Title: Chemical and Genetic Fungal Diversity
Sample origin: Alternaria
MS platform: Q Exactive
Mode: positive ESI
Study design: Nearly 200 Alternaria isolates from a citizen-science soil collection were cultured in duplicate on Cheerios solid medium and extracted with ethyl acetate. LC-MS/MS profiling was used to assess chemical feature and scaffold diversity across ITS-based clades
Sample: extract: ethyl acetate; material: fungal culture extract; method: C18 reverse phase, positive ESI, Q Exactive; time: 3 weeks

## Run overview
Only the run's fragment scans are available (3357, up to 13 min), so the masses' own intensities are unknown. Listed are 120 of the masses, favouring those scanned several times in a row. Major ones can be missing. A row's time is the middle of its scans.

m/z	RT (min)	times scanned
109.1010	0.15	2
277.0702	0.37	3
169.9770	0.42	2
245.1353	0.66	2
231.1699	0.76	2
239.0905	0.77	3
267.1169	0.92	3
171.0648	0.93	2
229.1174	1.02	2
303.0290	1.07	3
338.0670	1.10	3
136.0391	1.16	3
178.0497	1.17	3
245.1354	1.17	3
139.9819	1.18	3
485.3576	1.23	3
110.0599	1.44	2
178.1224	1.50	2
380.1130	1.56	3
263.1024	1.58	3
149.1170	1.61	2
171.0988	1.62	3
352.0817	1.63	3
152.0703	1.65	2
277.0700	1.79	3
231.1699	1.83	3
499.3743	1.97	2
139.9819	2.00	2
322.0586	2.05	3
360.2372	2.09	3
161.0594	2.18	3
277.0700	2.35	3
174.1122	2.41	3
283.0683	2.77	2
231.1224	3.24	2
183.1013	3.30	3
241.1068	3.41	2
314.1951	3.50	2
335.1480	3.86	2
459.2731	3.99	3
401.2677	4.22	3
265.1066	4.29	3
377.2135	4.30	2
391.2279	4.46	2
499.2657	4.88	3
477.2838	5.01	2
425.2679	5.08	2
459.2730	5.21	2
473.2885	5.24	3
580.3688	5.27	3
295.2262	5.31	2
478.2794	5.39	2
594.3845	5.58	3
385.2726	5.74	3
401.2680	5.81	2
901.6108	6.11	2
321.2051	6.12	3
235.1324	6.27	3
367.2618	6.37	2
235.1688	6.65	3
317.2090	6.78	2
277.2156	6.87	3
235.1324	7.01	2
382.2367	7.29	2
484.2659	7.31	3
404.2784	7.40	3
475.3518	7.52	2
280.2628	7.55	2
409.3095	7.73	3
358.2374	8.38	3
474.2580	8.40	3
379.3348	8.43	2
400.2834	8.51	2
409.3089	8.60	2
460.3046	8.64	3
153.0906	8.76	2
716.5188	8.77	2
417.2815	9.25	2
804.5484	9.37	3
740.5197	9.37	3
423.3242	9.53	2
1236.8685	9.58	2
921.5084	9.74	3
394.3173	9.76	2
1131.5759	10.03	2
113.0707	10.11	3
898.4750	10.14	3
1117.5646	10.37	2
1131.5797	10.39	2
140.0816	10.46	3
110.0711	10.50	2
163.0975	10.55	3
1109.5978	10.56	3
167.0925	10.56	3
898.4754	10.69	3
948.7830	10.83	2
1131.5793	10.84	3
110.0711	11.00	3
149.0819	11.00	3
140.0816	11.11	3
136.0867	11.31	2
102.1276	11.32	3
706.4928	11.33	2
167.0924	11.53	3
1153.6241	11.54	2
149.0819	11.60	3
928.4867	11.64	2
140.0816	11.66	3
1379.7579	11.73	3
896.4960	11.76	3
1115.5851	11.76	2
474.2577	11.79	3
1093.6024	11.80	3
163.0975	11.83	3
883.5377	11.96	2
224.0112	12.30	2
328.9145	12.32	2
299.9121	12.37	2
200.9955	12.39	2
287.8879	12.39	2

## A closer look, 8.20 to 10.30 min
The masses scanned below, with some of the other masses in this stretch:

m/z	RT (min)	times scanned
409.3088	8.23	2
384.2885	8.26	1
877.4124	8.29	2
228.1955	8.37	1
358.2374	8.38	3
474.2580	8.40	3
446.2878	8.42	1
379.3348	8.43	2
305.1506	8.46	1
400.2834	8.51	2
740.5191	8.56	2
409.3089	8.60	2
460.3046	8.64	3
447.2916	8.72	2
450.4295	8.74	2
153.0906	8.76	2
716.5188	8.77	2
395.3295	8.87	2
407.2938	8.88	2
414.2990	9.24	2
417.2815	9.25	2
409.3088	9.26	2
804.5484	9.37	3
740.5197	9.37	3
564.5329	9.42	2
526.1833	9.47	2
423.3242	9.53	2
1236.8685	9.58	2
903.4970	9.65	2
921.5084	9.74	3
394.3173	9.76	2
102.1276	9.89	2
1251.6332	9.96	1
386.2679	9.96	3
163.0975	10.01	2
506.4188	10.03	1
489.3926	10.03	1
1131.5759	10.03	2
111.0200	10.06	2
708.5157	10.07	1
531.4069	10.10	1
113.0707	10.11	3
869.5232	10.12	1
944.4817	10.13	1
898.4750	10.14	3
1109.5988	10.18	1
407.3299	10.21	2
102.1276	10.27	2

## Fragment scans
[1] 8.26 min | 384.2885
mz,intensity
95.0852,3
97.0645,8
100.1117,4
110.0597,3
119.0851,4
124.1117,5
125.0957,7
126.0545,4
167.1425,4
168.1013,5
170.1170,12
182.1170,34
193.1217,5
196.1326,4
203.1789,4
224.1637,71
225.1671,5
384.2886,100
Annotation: Formula only (level 4): ion C25H38NO2+; adduct uncertain.
Peaks: 95.0852: C7H11+; 97.0645: C6H9O+; 100.1117: C6H14N+; 110.0597: C6H8NO+; 119.0851: C9H11+; 124.1117: C8H14N+; 125.0957: C8H13O+; 126.0545: C6H8NO2+; 167.1425: C11H19O+; 168.1013: C9H14NO2+; 170.1170: C9H16NO2+; 182.1170: C10H16NO2+; 193.1217: C12H17O2+; 196.1326: C11H18NO2+; 203.1789: C15H23+; 224.1637: C13H22NO2+; 384.2886: C25H38NO2+ (precursor)

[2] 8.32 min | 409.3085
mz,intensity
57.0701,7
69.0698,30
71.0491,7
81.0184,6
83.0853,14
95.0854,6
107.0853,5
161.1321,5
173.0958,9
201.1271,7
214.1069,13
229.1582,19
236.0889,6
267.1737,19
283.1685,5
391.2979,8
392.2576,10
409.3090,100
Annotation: The ion is C28H41O2+. (p = 0.97).
Peaks: 57.0701: C4H9+; 69.0698: C5H9+; 71.0491: C4H7O+; 83.0853: C6H11+; 95.0854: C7H11+; 107.0853: C8H11+; 161.1321: C12H17+; 173.0958: C12H13O+; 201.1271: C14H17O+; 229.1582: C16H21O+; 267.1737: C19H23O+; 283.1685: C19H23O2+; 391.2979: C28H39O+ loss of H2O; 409.3090: C28H41O2+ (precursor)

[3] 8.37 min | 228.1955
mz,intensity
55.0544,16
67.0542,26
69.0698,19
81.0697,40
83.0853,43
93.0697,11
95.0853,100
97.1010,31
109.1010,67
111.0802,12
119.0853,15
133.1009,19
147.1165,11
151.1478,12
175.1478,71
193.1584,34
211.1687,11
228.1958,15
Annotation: The ion is C13H26NO2+. (p = 1.00). Class: Fatty Acyls.
Peaks: 55.0544: C4H7+; 67.0542: C5H7+; 69.0698: C5H9+; 81.0697: C6H9+; 83.0853: C6H11+; 93.0697: C7H9+; 95.0853: C7H11+; 97.1010: C7H13+; 109.1010: C8H13+; 111.0802: C7H11O+; 119.0853: C9H11+; 133.1009: C10H13+; 147.1165: C11H15+; 151.1478: C11H19+ loss of C2H7NO2; 175.1478: C13H19+ loss of 2 H2O + NH3; 193.1584: C13H21O+ loss of H2O + NH3; 211.1687: C13H23O2+ loss of NH3; 228.1958: C13H26NO2+ (precursor)

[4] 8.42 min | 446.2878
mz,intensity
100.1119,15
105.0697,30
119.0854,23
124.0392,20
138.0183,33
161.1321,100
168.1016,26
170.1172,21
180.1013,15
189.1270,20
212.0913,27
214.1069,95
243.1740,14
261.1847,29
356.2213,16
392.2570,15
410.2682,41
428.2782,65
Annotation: C26H40NO5+; most likely C26H39NO5 as [M+H]+. No structure assigned. (p = 0.95).
Peaks: 100.1119: C6H14N+; 105.0697: C8H9+; 119.0854: C9H11+; 124.0392: C6H6NO2+; 138.0183: C6H4NO3+; 161.1321: C12H17+; 168.1016: C9H14NO2+; 170.1172: C9H16NO2+; 180.1013: C10H14NO2+; 189.1270: C13H17O+; 212.0913: C10H14NO4+; 214.1069: C10H16NO4+; 243.1740: C17H23O+; 261.1847: C17H25O2+; 356.2213: C22H30NO3+ loss of C4H10O2; 392.2570: C26H34NO2+ loss of 3 H2O; 410.2682: C26H36NO3+ loss of 2 H2O; 428.2782: C26H38NO4+ loss of H2O

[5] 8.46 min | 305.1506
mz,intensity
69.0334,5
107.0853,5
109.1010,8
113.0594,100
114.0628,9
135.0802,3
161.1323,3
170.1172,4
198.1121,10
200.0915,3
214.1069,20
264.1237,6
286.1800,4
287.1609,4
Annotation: By mass alone: 113.0594 C6H9O2+, 109.1010 C8H13+, 107.0853 C8H11+.

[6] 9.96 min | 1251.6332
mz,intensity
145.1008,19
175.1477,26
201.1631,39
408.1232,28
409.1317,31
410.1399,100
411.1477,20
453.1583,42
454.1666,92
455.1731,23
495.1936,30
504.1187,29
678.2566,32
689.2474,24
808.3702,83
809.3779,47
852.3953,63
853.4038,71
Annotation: By mass alone: 145.1008 C11H13+.

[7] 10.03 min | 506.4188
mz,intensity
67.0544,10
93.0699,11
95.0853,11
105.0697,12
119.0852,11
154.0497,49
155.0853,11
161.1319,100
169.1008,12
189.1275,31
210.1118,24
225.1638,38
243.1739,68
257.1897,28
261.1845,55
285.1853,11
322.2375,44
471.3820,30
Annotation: Tentative composition C31H56NO4+. (p = 0.63).
Peaks: 67.0544: C5H7+; 93.0699: C7H9+; 95.0853: C7H11+; 105.0697: C8H9+; 119.0852: C9H11+; 154.0497: C7H8NO3+; 155.0853: C12H11+; 161.1319: C12H17+; 169.1008: C13H13+; 189.1275: C13H17O+; 210.1118: C11H16NO3+; 225.1638: C17H21+; 243.1739: C17H23O+; 257.1897: C18H25O+; 261.1845: C17H25O2+; 322.2375: C19H32NO3+; 471.3820: C31H51O3+ loss of H2O + NH3

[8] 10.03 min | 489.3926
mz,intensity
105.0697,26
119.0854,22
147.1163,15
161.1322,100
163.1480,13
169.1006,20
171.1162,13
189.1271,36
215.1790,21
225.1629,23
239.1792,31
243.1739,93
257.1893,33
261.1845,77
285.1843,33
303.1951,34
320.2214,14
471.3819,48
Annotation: Tentative composition C31H53O4+. (p = 0.82).
Peaks: 105.0697: C8H9+; 119.0854: C9H11+; 147.1163: C11H15+; 161.1322: C12H17+; 163.1480: C12H19+; 169.1006: C13H13+; 171.1162: C13H15+; 189.1271: C13H17O+; 215.1790: C16H23+; 225.1629: C17H21+; 239.1792: C18H23+; 243.1739: C17H23O+; 257.1893: C18H25O+; 261.1845: C17H25O2+; 303.1951: C19H27O3+; 471.3819: C31H51O3+ loss of H2O

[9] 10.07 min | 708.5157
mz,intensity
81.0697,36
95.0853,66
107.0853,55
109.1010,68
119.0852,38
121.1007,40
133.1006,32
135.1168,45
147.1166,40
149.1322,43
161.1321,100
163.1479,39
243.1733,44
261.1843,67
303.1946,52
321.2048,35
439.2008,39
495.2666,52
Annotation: Tentative formulas, best first: C37H75NO9P+ 0.70. If right, neutral C37H74NO9P, [M+H]+. Assuming C37H75NO9P+: assigned ions: 321.2048 C19H29O4+, 303.1946 C19H27O3+, 261.1843 C17H25O2+, 243.1733 C17H23O+, 163.1479 C12H19+, 161.1321 C12H17+, 149.1322 C11H17+, 147.1166 C11H15+, 135.1168 C10H15+, 133.1006 C10H13+, 121.1007 C9H13+, 119.0852 C9H11+, 109.1010 C8H13+, 107.0853 C8H11+, 95.0853 C7H11+, 81.0697 C6H9+.

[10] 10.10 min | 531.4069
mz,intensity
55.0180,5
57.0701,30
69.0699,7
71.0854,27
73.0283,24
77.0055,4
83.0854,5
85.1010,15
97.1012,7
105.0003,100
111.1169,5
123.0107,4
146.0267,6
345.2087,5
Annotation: Likely CCCCCCCCCCCCOC(=O)CCSCCC(=O)OCCCCCCC(O)CCCCC or a close isomer (C30H58O5S, [M+H]+). (p = 0.87). Class: Carboxylic acids and derivatives.
Peaks: 55.0180: C3H3O+; 57.0701: C4H9+; 69.0699: C5H9+; 71.0854: C5H11+; 73.0283: C3H5O2+; 77.0055: C2H5OS+; 83.0854: C6H11+; 85.1010: C6H13+; 97.1012: C7H13+; 105.0003: C3H5O2S+; 111.1169: C8H15+; 345.2087: C18H33O4S+

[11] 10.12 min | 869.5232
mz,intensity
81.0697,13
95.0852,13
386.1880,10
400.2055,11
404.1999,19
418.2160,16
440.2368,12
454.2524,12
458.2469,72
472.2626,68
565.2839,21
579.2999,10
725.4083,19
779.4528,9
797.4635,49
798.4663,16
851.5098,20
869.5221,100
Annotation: By mass alone: 95.0852 C7H11+, 81.0697 C6H9+.

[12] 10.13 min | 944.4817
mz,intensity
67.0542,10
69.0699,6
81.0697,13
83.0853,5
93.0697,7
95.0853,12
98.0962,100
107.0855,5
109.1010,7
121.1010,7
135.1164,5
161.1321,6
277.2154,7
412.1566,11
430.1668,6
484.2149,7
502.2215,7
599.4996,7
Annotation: By mass alone: 161.1321 C12H17+, 135.1164 C10H15+, 121.1010 C9H13+, 109.1010 C8H13+, 107.0855 C8H11+, 98.0962 C6H12N+, 95.0853 C7H11+, 93.0697 C7H9+, 83.0853 C6H11+, 81.0697 C6H9+, 69.0699 C5H9+, 67.0542 C5H7+.

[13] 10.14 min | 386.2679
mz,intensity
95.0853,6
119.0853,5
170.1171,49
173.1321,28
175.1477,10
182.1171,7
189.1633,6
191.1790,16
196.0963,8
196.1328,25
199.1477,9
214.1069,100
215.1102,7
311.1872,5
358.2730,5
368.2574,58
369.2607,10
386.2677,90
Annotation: C24H36NO3+; most likely C24H35NO3 as [M+H]+. No structure assigned. (p = 0.92).
Peaks: 95.0853: C7H11+; 119.0853: C9H11+; 170.1171: C9H16NO2+; 173.1321: C13H17+; 175.1477: C13H19+; 182.1171: C10H16NO2+; 189.1633: C14H21+; 191.1790: C14H23+; 196.0963: C10H14NO3+; 196.1328: C11H18NO2+; 199.1477: C15H19+; 358.2730: C23H36NO2+ loss of CO; 368.2574: C24H34NO2+ loss of H2O; 386.2677: C24H36NO3+ (precursor)

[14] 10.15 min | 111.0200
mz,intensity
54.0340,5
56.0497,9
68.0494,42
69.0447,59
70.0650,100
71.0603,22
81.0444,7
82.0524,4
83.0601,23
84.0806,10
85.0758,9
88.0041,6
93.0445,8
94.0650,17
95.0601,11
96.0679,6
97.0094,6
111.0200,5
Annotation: Unknown.

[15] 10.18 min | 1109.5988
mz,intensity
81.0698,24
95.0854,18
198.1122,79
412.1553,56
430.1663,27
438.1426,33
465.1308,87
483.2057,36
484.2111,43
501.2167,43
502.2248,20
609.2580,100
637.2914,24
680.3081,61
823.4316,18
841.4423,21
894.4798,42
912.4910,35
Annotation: By mass alone: 95.0854 C7H11+, 81.0698 C6H9+.

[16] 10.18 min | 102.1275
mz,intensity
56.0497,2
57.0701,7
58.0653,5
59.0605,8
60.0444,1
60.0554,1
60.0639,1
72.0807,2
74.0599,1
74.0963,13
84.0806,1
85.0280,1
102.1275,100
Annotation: Tentatively Triethylamine, CCN(CC)CC (C6H15N, [M+H]+). (p = 0.61). Class: Organonitrogen compounds.
Candidates for C6H15N [M+H]+, with the chance of each: Triethylamine, CCN(CC)CC: 0.61; N,N-dimethylbutylamine, CCCCN(C)C: 0.04; hexylamine, CCCCCCN: 0.03; not listed: 0.32
Peaks: 57.0701: C4H9+ loss of C2H7N; 58.0653: C3H8N+ loss of C3H8; 72.0807: C4H10N+ loss of C2H6; 74.0963: C4H12N+ loss of C2H4; 102.1275: C6H16N+ (precursor)

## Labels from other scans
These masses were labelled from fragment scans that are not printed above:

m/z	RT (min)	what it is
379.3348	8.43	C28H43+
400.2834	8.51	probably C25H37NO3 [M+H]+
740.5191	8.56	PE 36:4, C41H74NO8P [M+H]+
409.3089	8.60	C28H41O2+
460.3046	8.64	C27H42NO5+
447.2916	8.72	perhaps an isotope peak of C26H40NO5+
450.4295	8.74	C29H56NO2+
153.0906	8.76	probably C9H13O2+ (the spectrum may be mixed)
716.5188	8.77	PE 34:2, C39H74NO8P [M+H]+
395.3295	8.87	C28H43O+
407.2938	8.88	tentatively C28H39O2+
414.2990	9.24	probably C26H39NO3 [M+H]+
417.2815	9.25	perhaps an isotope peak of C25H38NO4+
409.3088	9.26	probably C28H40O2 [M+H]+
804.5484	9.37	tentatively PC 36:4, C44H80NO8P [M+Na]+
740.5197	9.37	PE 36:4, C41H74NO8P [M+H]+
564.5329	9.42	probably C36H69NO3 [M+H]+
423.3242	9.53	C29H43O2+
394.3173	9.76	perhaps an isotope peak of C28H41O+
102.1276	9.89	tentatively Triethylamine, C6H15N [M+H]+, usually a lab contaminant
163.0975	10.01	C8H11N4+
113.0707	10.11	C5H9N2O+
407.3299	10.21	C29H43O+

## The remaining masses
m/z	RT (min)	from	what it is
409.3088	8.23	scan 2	C28H41O2+
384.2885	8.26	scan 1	C25H38NO2+
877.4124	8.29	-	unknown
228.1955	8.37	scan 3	C13H26NO2+
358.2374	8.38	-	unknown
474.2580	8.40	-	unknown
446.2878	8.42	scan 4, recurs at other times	probably C26H39NO5 [M+H]+ (perhaps background, or a peak's tail)
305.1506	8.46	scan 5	unknown
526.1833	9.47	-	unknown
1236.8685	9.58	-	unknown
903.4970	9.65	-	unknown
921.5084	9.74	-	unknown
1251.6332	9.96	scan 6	unknown
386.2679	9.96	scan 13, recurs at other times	probably C24H35NO3 [M+H]+ (perhaps background, or a peak's tail)
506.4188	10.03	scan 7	tentatively C31H56NO4+
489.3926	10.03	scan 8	tentatively C31H53O4+
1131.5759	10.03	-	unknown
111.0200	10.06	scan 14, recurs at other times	unknown (perhaps background, or a peak's tail)
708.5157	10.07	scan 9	unknown
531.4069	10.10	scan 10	likely CCCCCCCCCCCCOC(=O)CCSCCC(=O)OCCCCCCC(O)CCCCC or an isomer, C30H58O5S [M+H]+, usually a lab contaminant
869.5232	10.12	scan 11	unknown
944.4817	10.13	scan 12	unknown
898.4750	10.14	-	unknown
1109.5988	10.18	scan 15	unknown
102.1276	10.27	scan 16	tentatively Triethylamine, C6H15N [M+H]+, usually a lab contaminant